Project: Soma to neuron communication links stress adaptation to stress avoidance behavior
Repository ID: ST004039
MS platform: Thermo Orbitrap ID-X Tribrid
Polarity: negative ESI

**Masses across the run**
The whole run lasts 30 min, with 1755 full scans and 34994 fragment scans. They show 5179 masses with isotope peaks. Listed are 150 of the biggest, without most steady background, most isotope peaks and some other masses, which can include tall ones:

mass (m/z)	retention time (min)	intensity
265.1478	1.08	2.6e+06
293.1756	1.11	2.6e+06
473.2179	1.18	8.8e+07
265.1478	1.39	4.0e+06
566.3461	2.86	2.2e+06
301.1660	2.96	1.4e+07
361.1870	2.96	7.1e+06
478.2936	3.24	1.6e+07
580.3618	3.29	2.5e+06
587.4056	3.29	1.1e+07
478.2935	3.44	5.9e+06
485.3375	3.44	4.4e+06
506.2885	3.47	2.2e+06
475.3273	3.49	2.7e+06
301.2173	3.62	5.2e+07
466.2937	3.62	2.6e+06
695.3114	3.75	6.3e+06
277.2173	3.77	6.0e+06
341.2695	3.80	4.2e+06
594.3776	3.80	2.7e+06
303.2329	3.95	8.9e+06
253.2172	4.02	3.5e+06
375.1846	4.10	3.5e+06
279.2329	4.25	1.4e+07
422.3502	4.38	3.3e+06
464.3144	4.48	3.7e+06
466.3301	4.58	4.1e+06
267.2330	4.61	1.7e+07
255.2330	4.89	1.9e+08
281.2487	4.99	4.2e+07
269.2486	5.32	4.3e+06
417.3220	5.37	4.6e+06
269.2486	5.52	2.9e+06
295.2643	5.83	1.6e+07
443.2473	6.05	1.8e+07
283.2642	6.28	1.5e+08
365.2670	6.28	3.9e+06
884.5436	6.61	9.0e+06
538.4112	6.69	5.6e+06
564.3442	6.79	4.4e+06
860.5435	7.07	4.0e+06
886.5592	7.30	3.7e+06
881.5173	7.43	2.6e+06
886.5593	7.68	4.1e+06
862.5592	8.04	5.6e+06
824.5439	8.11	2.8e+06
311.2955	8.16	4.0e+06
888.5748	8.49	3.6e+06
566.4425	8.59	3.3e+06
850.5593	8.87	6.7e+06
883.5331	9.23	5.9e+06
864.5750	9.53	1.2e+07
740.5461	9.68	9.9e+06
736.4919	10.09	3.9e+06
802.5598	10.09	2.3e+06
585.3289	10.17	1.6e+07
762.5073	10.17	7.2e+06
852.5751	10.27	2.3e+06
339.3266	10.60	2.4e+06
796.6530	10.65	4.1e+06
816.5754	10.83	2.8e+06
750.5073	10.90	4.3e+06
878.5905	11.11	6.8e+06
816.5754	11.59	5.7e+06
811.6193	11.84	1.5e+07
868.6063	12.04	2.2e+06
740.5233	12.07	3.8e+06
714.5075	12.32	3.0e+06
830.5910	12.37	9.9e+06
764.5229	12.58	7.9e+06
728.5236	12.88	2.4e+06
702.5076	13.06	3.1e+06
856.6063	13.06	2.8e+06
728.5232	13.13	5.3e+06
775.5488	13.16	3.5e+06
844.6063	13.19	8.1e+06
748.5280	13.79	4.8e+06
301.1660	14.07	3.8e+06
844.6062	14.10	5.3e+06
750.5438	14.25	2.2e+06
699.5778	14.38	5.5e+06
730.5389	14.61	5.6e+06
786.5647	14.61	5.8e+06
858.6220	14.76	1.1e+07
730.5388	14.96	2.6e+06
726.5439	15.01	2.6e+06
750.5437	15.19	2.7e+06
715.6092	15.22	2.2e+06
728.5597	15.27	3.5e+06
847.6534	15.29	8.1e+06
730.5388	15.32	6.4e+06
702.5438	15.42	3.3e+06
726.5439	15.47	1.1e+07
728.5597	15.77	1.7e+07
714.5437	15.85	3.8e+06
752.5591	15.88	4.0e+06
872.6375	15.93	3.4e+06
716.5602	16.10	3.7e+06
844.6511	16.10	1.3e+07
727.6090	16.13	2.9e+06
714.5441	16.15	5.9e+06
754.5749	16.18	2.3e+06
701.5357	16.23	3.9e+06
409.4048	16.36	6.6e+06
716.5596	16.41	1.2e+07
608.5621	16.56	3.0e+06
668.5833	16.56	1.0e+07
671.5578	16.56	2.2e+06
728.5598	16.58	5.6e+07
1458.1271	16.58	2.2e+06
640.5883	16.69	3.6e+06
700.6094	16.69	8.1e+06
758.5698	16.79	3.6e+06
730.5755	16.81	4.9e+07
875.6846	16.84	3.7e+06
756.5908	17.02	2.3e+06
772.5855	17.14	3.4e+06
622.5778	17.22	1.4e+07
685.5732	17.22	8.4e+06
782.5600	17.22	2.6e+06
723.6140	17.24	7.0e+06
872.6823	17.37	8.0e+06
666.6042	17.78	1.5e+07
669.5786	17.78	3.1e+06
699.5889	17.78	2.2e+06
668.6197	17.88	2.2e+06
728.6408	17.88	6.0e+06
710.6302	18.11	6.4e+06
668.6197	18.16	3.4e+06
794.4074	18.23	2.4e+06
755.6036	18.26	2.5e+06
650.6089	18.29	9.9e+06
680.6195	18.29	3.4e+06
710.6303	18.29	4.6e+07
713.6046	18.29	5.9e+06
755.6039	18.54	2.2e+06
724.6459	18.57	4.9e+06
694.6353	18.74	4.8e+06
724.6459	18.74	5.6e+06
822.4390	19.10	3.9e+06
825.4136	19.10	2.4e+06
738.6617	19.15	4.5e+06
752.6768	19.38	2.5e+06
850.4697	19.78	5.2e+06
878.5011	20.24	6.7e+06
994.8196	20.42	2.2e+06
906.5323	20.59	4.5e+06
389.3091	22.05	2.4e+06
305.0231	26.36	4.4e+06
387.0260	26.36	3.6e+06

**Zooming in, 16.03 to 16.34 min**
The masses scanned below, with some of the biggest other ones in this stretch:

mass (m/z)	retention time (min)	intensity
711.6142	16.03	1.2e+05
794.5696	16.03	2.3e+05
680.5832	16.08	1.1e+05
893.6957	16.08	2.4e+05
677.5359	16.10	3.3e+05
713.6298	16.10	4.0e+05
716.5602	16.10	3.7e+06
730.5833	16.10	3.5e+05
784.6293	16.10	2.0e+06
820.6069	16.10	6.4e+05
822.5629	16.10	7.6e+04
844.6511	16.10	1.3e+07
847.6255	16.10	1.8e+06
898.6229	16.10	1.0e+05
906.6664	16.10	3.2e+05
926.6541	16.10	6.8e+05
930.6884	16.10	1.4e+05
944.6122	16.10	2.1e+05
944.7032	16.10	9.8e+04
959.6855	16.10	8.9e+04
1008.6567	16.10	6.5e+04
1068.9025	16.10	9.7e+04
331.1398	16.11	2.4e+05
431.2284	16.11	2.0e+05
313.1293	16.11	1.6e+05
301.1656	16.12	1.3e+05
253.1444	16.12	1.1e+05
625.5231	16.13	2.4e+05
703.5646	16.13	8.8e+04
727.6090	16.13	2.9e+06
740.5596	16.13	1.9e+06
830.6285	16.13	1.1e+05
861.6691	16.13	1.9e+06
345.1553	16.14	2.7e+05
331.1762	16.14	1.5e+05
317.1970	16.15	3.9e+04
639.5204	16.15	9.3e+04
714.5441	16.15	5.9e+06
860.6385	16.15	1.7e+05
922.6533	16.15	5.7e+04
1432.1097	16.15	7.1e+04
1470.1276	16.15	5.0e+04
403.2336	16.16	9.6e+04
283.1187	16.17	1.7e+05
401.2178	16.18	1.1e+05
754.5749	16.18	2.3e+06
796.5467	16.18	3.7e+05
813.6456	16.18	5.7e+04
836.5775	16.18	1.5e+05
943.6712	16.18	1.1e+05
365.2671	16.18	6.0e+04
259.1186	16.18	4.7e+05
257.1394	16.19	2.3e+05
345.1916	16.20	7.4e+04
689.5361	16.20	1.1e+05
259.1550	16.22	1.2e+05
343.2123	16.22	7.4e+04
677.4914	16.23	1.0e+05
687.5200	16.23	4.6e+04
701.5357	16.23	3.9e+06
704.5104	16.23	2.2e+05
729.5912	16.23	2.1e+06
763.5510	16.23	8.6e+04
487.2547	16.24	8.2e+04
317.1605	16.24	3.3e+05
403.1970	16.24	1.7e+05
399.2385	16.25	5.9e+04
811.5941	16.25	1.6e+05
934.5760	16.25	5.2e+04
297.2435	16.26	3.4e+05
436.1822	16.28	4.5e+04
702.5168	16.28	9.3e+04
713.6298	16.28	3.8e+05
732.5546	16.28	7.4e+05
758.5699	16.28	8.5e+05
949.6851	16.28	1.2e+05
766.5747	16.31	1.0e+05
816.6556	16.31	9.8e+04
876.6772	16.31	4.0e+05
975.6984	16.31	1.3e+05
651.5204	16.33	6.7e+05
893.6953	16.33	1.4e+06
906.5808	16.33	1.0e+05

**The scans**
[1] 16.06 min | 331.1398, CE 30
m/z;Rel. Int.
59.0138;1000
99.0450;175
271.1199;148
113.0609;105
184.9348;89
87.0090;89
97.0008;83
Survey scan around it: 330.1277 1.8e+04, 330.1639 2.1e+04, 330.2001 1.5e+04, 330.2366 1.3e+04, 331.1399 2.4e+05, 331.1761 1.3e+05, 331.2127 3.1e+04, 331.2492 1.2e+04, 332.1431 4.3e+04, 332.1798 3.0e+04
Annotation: Ion formula C15H23O8-; adduct and structure open. (p = 0.99).
Peak formulas, by exact mass:
  m/z 59.0138 C2H3O2-
  m/z 87.0090 C3H3O3-
  m/z 99.0450 C5H7O2-
  m/z 113.0609 C6H9O2-

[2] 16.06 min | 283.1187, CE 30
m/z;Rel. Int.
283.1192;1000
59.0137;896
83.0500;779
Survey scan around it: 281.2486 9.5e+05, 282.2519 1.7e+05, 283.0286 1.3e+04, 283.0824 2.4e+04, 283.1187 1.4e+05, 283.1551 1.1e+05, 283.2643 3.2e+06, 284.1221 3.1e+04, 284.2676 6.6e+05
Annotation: Ion formula C14H19O6-; adduct and structure open. (p = 0.93).
Peak formulas, by exact mass:
  m/z 59.0137 C2H3O2-
  m/z 83.0500 C5H7O-
  m/z 283.1192 C14H19O6- precursor

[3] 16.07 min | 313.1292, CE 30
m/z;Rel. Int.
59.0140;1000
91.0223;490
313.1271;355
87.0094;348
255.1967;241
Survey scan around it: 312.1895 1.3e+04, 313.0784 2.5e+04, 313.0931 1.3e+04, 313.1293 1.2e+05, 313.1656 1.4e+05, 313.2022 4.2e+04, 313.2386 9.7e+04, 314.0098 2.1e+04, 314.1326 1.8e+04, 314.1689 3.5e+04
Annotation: Ion formula C15H21O7-; adduct and structure open. Another ion of the same compound would help confirm this. (p = 0.93).
Peak formulas, by exact mass:
  m/z 59.0140 C2H3O2-
  m/z 87.0094 C3H3O3-
  m/z 313.1271 C15H21O7- precursor

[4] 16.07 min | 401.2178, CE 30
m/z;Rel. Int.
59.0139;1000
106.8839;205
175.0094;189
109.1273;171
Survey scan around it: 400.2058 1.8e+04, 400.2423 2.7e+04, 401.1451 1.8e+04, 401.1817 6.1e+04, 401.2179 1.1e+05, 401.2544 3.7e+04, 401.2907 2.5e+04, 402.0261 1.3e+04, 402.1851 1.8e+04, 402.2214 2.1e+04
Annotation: Ion formula C20H33O8-; adduct and structure open. (p = 0.97).
Peak formulas, by exact mass:
  m/z 59.0139 C2H3O2-

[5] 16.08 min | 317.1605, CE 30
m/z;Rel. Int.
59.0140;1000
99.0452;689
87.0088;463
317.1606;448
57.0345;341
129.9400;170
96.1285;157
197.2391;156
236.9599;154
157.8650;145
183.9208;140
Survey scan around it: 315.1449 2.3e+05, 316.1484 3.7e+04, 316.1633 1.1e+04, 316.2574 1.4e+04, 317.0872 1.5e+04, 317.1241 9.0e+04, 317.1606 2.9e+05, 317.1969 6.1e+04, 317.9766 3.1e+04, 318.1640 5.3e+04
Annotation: Ion formula C15H25O7-; adduct and structure open. (p = 0.94).
Peak formulas, by exact mass:
  m/z 57.0345 C3H5O-
  m/z 59.0140 C2H3O2-
  m/z 87.0088 C3H3O3-
  m/z 99.0452 C5H7O2-
  m/z 317.1606 C15H25O7- precursor

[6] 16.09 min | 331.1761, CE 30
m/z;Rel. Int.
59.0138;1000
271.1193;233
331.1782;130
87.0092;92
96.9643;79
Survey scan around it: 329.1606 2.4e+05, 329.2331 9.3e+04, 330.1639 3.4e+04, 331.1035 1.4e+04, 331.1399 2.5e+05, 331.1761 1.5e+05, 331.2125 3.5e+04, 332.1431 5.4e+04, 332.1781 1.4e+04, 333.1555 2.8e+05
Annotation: Ion formula C16H27O7-; adduct and structure open. (p = 0.98).
Peak formulas, by exact mass:
  m/z 59.0138 C2H3O2-
  m/z 87.0092 C3H3O3-
  m/z 271.1193 C13H19O6-
  m/z 331.1782 C16H27O7- precursor

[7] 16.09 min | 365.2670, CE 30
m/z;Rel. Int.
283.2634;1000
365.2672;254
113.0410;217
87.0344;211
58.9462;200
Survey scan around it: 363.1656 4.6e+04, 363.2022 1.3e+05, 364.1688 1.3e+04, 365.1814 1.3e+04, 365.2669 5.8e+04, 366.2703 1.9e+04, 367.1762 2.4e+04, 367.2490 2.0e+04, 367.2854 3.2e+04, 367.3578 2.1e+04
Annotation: Tentative composition C20H38NaO4-. Another ion of the same compound would help confirm this. (p = 0.62).
Peak formulas, by exact mass:
  m/z 283.2634 C18H35O2-
  m/z 365.2672 C20H38NaO4- precursor

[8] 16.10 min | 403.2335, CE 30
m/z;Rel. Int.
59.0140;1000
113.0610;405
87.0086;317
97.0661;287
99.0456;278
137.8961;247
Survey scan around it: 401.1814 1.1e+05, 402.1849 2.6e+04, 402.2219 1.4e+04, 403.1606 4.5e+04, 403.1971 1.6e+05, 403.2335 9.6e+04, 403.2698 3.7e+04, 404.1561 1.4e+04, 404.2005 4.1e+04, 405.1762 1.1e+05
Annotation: Ion formula C20H35O8-; adduct and structure open. (p = 0.98).
Peak formulas, by exact mass:
  m/z 59.0140 C2H3O2-
  m/z 87.0086 C3H3O3-
  m/z 97.0661 C6H9O-
  m/z 99.0456 C5H7O2-
  m/z 113.0610 C6H9O2-

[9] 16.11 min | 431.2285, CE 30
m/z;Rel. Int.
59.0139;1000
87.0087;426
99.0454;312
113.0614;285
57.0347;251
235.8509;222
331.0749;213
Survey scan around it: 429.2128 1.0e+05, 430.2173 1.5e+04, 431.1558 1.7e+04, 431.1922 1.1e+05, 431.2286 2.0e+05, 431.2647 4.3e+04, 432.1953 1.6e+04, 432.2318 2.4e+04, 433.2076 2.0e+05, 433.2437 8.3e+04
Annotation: Ion formula C21H35O9-; adduct and structure open. (p = 0.95).
Peak formulas, by exact mass:
  m/z 57.0347 C3H5O-
  m/z 59.0139 C2H3O2-
  m/z 87.0087 C3H3O3-
  m/z 99.0454 C5H7O2-
  m/z 113.0614 C6H9O2-

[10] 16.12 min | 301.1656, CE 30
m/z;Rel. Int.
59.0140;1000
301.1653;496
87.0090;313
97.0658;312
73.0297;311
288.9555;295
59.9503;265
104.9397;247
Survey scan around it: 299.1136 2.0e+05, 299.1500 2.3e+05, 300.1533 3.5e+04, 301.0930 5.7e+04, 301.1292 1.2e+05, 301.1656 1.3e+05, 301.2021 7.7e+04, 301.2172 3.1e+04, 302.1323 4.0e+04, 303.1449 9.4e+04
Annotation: Ion formula C15H25O6-; adduct and structure open. (p = 1.00).
Peak formulas, by exact mass:
  m/z 59.0140 C2H3O2-
  m/z 73.0297 C3H5O2-
  m/z 87.0090 C3H3O3-
  m/z 97.0658 C6H9O-
  m/z 301.1653 C15H25O6- precursor

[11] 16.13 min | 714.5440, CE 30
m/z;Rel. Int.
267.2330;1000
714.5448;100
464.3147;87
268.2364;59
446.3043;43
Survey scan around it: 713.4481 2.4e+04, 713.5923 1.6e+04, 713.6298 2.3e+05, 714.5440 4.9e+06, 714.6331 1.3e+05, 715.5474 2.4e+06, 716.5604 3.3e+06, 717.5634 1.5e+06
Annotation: Likely formula C40H78NO7P ([M-H]-, ion C40H77NO7P-). (p = 0.99). Class: Glycerophospholipids.
Peak formulas, by exact mass:
  m/z 267.2330 C17H31O2-
  m/z 446.3043 C23H45NO5P-
  m/z 464.3147 C23H47NO6P-
  m/z 714.5448 C40H77NO7P- precursor

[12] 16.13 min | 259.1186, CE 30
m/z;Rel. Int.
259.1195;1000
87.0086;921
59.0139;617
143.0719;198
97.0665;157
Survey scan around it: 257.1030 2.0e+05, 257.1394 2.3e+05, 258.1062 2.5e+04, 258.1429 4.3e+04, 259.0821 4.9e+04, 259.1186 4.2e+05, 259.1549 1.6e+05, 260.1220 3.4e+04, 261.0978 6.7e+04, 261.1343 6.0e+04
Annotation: Ion formula C12H19O6-; adduct and structure open. (p = 0.99).
Peak formulas, by exact mass:
  m/z 59.0139 C2H3O2-
  m/z 87.0086 C3H3O3-
  m/z 97.0665 C6H9O-
  m/z 143.0719 C7H11O3-
  m/z 259.1195 C12H19O6- precursor

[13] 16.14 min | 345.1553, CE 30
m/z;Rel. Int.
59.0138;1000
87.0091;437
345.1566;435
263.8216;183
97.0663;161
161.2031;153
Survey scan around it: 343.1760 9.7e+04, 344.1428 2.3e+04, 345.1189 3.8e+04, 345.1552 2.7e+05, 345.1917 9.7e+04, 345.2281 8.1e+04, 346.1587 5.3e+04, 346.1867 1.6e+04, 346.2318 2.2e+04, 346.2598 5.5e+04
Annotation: Tentative composition C16H25O8-. (p = 0.86).
Peak formulas, by exact mass:
  m/z 59.0138 C2H3O2-
  m/z 87.0091 C3H3O3-
  m/z 97.0663 C6H9O-
  m/z 345.1566 C16H25O8- precursor

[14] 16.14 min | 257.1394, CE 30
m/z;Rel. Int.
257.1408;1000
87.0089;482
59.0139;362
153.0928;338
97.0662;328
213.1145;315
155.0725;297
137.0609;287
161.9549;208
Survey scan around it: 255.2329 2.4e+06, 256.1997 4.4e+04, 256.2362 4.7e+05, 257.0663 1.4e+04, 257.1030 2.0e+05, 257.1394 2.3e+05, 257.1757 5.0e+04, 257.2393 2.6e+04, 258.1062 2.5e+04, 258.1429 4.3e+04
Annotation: Ion formula C13H21O5-; adduct and structure open. (p = 1.00).
Peak formulas, by exact mass:
  m/z 59.0139 C2H3O2-
  m/z 87.0089 C3H3O3-
  m/z 97.0662 C6H9O-
  m/z 137.0609 C8H9O2-
  m/z 153.0928 C9H13O2-
  m/z 257.1408 C13H21O5- precursor

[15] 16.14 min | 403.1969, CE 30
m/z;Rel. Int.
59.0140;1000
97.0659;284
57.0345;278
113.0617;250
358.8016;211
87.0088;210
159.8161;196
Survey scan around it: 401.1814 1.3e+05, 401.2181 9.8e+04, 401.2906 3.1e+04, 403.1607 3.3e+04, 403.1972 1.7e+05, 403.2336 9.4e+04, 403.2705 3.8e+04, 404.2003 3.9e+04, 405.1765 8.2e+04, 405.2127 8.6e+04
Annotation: Ion formula C19H31O9-; adduct and structure open. (p = 0.99).
Peak formulas, by exact mass:
  m/z 57.0345 C3H5O-
  m/z 59.0140 C2H3O2-
  m/z 87.0088 C3H3O3-
  m/z 97.0659 C6H9O-
  m/z 113.0617 C6H9O2-

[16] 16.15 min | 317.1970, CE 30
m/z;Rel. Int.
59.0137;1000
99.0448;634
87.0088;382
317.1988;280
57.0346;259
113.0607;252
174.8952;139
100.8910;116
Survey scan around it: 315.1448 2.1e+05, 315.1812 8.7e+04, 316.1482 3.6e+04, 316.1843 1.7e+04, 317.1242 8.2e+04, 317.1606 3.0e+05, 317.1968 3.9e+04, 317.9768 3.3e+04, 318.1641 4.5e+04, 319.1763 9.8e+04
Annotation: Ion formula C16H29O6-; adduct and structure open. (p = 0.98).
Peak formulas, by exact mass:
  m/z 57.0346 C3H5O-
  m/z 59.0137 C2H3O2-
  m/z 87.0088 C3H3O3-
  m/z 99.0448 C5H7O2-
  m/z 113.0607 C6H9O2-
  m/z 317.1988 C16H29O6- precursor

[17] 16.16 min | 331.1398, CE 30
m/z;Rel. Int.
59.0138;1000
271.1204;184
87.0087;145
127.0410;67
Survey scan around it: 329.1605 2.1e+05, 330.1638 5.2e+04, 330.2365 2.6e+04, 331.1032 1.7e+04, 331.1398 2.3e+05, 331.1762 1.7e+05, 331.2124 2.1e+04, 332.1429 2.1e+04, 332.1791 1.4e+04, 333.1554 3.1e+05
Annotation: Ion formula C15H23O8-; adduct and structure open. (p = 0.99).
Peak formulas, by exact mass:
  m/z 59.0138 C2H3O2-
  m/z 87.0087 C3H3O3-
  m/z 127.0410 C6H7O3-

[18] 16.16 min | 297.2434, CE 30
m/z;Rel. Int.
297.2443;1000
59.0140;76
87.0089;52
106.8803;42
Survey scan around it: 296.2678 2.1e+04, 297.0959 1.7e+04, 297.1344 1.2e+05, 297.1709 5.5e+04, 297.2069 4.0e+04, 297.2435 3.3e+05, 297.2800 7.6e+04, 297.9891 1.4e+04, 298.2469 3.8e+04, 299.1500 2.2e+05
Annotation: Ion formula C18H33O3-; adduct and structure open. (p = 0.90).
Peak formulas, by exact mass:
  m/z 59.0140 C2H3O2-
  m/z 87.0089 C3H3O3-
  m/z 297.2443 C18H33O3- precursor

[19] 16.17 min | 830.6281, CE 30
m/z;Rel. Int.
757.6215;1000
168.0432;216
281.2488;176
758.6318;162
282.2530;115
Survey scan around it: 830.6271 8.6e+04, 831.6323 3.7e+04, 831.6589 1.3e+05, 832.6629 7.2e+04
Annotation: Tentative composition C46H89NO9P-. A better scan would help confirm this.

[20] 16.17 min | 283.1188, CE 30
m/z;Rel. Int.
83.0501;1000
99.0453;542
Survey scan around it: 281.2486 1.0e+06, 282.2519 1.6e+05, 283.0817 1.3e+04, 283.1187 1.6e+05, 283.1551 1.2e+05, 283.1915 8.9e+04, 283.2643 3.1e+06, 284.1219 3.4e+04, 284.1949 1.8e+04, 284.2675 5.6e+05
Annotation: Ion formula C14H19O6-; adduct and structure open. (p = 0.92).
Peak formulas, by exact mass:
  m/z 83.0501 C5H7O-
  m/z 99.0453 C5H7O2-

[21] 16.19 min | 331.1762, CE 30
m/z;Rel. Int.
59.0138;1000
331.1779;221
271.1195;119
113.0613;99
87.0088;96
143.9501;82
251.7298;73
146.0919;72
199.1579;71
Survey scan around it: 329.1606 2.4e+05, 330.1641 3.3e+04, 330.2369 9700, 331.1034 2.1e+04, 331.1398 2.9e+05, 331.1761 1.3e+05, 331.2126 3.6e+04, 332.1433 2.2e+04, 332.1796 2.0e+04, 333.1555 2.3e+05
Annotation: Ion formula C16H27O7-; adduct and structure open. (p = 0.98).
Peak formulas, by exact mass:
  m/z 59.0138 C2H3O2-
  m/z 87.0088 C3H3O3-
  m/z 113.0613 C6H9O2-
  m/z 271.1195 C13H19O6-
  m/z 331.1779 C16H27O7- precursor

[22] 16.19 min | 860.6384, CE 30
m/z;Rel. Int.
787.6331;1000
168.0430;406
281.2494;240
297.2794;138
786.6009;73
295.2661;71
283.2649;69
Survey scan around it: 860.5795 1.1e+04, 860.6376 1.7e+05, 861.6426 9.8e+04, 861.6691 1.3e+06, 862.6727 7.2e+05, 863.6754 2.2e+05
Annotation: PC 37:1, C45H88NO8P, [M+CH3COO]-; phosphatidylcholine by its class-specific fragments.
Peak formulas, by exact mass:
  m/z 168.0430 C4H11NO4P-
  m/z 281.2494 C18H33O2-
  m/z 283.2649 C18H35O2-
  m/z 297.2794 C19H37O2-
  m/z 786.6009 C44H85NO8P-

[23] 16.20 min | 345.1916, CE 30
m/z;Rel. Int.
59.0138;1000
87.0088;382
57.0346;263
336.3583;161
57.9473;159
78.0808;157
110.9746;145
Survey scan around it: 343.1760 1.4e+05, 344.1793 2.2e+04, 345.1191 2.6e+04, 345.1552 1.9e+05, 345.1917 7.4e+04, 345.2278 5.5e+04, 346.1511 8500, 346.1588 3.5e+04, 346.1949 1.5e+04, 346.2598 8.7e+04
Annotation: Ion formula C17H29O7-; adduct and structure open. (p = 0.98).
Peak formulas, by exact mass:
  m/z 57.0346 C3H5O-
  m/z 59.0138 C2H3O2-
  m/z 87.0088 C3H3O3-

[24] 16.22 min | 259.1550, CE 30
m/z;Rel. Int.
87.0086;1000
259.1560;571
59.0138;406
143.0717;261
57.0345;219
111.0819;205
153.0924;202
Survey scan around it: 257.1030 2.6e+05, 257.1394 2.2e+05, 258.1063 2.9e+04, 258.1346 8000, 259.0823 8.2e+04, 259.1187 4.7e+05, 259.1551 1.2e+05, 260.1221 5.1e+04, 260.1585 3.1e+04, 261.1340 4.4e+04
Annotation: Ion formula C13H23O5-; adduct and structure open. (p = 1.00).
Peak formulas, by exact mass:
  m/z 57.0345 C3H5O-
  m/z 59.0138 C2H3O2-
  m/z 87.0086 C3H3O3-
  m/z 111.0819 C7H11O-
  m/z 143.0717 C7H11O3-
  m/z 153.0924 C9H13O2-
  m/z 259.1560 C13H23O5- precursor

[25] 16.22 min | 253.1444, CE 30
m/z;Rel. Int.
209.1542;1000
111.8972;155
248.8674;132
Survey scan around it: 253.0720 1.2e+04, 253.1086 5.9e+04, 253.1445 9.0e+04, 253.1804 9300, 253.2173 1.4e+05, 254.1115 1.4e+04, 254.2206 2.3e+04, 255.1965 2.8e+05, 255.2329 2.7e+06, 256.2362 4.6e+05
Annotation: Ion formula C14H21O4-; adduct and structure open. (p = 0.97).
Ranked candidates for C14H22O4 [M-H]-:
  C=C1C(=O)OC(CCCCCCCC)C1C(=O)O (0.15)
  not listed (0.85)
Peak formulas, by exact mass:
  m/z 209.1542 C13H21O2-

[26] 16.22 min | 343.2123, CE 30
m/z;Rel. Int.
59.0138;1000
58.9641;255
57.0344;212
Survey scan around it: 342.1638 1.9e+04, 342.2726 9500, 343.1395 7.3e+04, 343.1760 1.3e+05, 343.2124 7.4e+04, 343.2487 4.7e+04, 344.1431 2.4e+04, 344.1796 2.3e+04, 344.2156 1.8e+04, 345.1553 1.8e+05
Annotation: Ion formula C18H31O6-; adduct and structure open. (p = 0.98).
Peak formulas, by exact mass:
  m/z 57.0344 C3H5O-
  m/z 59.0138 C2H3O2-

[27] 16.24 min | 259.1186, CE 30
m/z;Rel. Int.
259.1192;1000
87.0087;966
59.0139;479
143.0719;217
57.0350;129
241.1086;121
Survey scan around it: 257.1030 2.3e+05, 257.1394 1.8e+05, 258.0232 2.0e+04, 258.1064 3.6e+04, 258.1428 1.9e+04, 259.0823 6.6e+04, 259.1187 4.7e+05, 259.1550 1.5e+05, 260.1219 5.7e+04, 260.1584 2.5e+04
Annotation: Ion formula C12H19O6-; adduct and structure open. (p = 0.99).
Peak formulas, by exact mass:
  m/z 57.0350 C3H5O-
  m/z 59.0139 C2H3O2-
  m/z 87.0087 C3H3O3-
  m/z 143.0719 C7H11O3-
  m/z 241.1086 C12H17O5-
  m/z 259.1192 C12H19O6- precursor

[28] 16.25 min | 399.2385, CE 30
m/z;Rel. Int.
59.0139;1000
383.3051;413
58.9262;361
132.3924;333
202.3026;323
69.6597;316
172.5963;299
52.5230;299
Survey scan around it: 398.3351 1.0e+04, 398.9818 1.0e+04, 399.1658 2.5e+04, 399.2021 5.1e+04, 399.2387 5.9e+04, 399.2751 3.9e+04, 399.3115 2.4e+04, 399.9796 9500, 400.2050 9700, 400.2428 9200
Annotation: Ion formula C21H35O7-; adduct and structure open. Some main peaks are unassigned, so the spectrum may be mixed. The spectrum may be mixed.

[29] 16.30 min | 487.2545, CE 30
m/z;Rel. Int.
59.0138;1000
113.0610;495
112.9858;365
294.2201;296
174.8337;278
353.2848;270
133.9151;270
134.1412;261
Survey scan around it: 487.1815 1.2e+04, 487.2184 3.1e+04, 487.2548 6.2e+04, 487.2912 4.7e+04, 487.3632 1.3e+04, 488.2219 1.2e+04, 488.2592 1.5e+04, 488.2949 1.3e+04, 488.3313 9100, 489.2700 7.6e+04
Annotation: Tentative composition C24H39O10-. A better scan would help confirm this. (p = 0.73) The spectrum may be mixed.
Peak formulas, by exact mass:
  m/z 59.0138 C2H3O2-
  m/z 113.0610 C6H9O2-
  m/z 294.2201 C18H30O3-•

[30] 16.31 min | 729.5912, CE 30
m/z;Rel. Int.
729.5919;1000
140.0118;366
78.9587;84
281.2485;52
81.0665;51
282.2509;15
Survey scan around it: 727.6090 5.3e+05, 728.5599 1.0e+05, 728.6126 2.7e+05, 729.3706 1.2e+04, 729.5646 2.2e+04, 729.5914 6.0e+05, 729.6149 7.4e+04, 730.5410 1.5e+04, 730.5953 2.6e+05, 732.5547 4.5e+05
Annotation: [M-H]- of PE-Cer 39:1;O2, C41H83N2O6P. (p = 0.96).
Peak formulas, by exact mass:
  m/z 78.9587 O3P-
  m/z 140.0118 C2H7NO4P-
  m/z 281.2485 C18H33O2-
  m/z 729.5919 C41H82N2O6P- precursor

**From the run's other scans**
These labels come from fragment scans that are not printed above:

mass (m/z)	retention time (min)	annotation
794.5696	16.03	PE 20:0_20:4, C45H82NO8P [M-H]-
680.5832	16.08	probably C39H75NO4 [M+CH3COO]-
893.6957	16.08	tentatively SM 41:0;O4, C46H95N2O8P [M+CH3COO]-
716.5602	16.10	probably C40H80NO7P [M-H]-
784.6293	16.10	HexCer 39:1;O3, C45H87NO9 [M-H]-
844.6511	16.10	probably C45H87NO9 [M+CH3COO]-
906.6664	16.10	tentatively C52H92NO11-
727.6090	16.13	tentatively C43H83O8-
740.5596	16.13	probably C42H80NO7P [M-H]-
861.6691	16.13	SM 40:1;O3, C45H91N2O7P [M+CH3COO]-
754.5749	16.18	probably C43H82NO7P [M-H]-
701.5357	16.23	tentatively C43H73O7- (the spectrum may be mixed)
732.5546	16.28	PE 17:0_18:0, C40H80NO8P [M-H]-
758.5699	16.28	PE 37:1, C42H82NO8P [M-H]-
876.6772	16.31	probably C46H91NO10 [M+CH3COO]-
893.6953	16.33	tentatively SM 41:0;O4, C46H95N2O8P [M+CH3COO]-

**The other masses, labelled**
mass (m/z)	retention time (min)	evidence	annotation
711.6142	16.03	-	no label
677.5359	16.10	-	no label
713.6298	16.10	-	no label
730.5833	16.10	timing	probably [M+NO3]- of the molecule that gives 727.6090 (tentatively C41H80O6)
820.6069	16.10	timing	probably [M+Cl]- of the molecule that gives 784.6293 (HexCer 39:1;O3)
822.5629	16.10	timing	probably [M-H+CH3COONa]- of the molecule that gives 740.5596 (C42H80NO7P)
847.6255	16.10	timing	probably [M+NO3]- of the molecule that gives 784.6293 (HexCer 39:1;O3)
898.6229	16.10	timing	probably [M+CF3COO]- of the molecule that gives 784.6293 (HexCer 39:1;O3)
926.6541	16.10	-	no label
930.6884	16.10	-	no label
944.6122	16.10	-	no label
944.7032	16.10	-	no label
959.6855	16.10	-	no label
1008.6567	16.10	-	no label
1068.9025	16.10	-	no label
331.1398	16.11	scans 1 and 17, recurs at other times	C15H23O8- (perhaps background, or a peak's tail)
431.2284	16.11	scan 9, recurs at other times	C21H35O9- (perhaps background, or a peak's tail)
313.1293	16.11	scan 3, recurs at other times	probably C15H21O7- (perhaps background, or a peak's tail)
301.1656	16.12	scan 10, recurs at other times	C15H25O6- (perhaps background, or a peak's tail)
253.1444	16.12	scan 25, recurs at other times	C14H21O4- (perhaps background, or a peak's tail)
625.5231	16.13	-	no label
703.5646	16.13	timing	probably [M+Cl]- of the molecule that gives 727.6090 (tentatively C41H80O6)
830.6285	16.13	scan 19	tentatively C46H89NO9P-
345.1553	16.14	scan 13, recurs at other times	tentatively C16H25O8- (perhaps background, or a peak's tail)
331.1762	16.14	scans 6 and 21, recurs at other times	C16H27O7- (perhaps background, or a peak's tail)
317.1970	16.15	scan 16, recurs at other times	C16H29O6- (perhaps background, or a peak's tail)
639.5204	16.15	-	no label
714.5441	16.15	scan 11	probably C40H78NO7P [M-H]-
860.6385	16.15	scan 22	PC 37:1, C45H88NO8P [M+CH3COO]-
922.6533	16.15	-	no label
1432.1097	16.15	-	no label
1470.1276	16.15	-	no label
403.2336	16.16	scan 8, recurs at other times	C20H35O8- (perhaps background, or a peak's tail)
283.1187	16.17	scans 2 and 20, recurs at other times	C14H19O6- (perhaps background, or a peak's tail)
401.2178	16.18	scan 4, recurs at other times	C20H33O8- (perhaps background, or a peak's tail)
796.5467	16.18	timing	probably [M-H+CH3COONa]- of the molecule that gives 714.5441 (C40H78NO7P)
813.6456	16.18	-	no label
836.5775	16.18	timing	probably [M-H+CH3COONa]- of the molecule that gives 754.5749 (C43H82NO7P)
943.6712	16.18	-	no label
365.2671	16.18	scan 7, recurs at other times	tentatively C20H38NaO4- (perhaps background, or a peak's tail)
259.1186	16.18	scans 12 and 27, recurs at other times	C12H19O6- (perhaps background, or a peak's tail)
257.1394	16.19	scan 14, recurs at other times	C13H21O5- (perhaps background, or a peak's tail)
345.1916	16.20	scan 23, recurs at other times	C17H29O7- (perhaps background, or a peak's tail)
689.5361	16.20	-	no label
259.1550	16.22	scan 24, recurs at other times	C13H23O5- (perhaps background, or a peak's tail)
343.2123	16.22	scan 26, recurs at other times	C18H31O6- (perhaps background, or a peak's tail)
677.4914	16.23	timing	probably [M+Cl]- of the molecule that gives 701.5357 (tentatively C41H70O5)
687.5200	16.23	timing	probably [M+HCOO]- of the molecule that gives 701.5357 (tentatively C41H70O5)
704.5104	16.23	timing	probably [M+NO3]- of the molecule that gives 701.5357 (tentatively C41H70O5)
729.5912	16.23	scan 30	PE-Cer 39:1;O2, C41H83N2O6P [M-H]-
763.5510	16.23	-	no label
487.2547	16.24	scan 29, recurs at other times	tentatively C24H39O10- (the spectrum may be mixed) (perhaps background, or a peak's tail)
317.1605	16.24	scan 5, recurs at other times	C15H25O7- (perhaps background, or a peak's tail)
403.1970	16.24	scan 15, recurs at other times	C19H31O9- (perhaps background, or a peak's tail)
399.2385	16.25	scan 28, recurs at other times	probably C21H35O7- (the spectrum may be mixed) (perhaps background, or a peak's tail)
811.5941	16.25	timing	probably [M-H+CH3COONa]- of the molecule that gives 729.5912 (PE-Cer 39:1;O2)
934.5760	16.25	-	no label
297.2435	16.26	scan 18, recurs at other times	C18H33O3- (perhaps background, or a peak's tail)
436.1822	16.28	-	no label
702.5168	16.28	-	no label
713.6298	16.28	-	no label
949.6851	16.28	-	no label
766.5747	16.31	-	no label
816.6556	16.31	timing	probably [M-H]- of the molecule that gives 876.6772 (C46H91NO10)
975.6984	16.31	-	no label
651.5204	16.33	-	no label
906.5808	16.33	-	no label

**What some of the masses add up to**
- At 16.10 min, 4 masses probably come from one molecule, HexCer 39:1;O3 (C45H87NO9): 784.6293 [M-H]-, 820.6069 [M+Cl]-, 847.6255 [M+NO3]- and 898.6229 [M+CF3COO]-.
- At 16.13 min, 2 masses probably come from one molecule, C42H80NO7P: 740.5596 [M-H]- and 822.5629 [M-H+CH3COONa]-.
- At 16.13 min, 3 masses probably come from one molecule, C41H80O6: 727.6090 [M+CH3COO]-, 703.5646 [M+Cl]- and 730.5833 [M+NO3]-.
- At 16.15 min, 2 masses probably come from one molecule, C40H78NO7P: 714.5441 [M-H]- and 796.5467 [M-H+CH3COONa]-.
- At 16.18 min, 2 masses probably come from one molecule, C43H82NO7P: 754.5749 [M-H]- and 836.5775 [M-H+CH3COONa]-.
- At 16.23 min, 2 masses probably come from one molecule, PE-Cer 39:1;O2 (C41H83N2O6P): 729.5912 [M-H]- and 811.5941 [M-H+CH3COONa]-.
- At 16.23 min, 4 masses probably come from one molecule, C41H70O5: 701.5357 [M+CH3COO]-, 687.5200 [M+HCOO]-, 677.4914 [M+Cl]- and 704.5104 [M+NO3]-.
- At 16.31 min, 2 masses probably come from one molecule, C46H91NO10: 876.6772 [M+CH3COO]- and 816.6556 [M-H]-.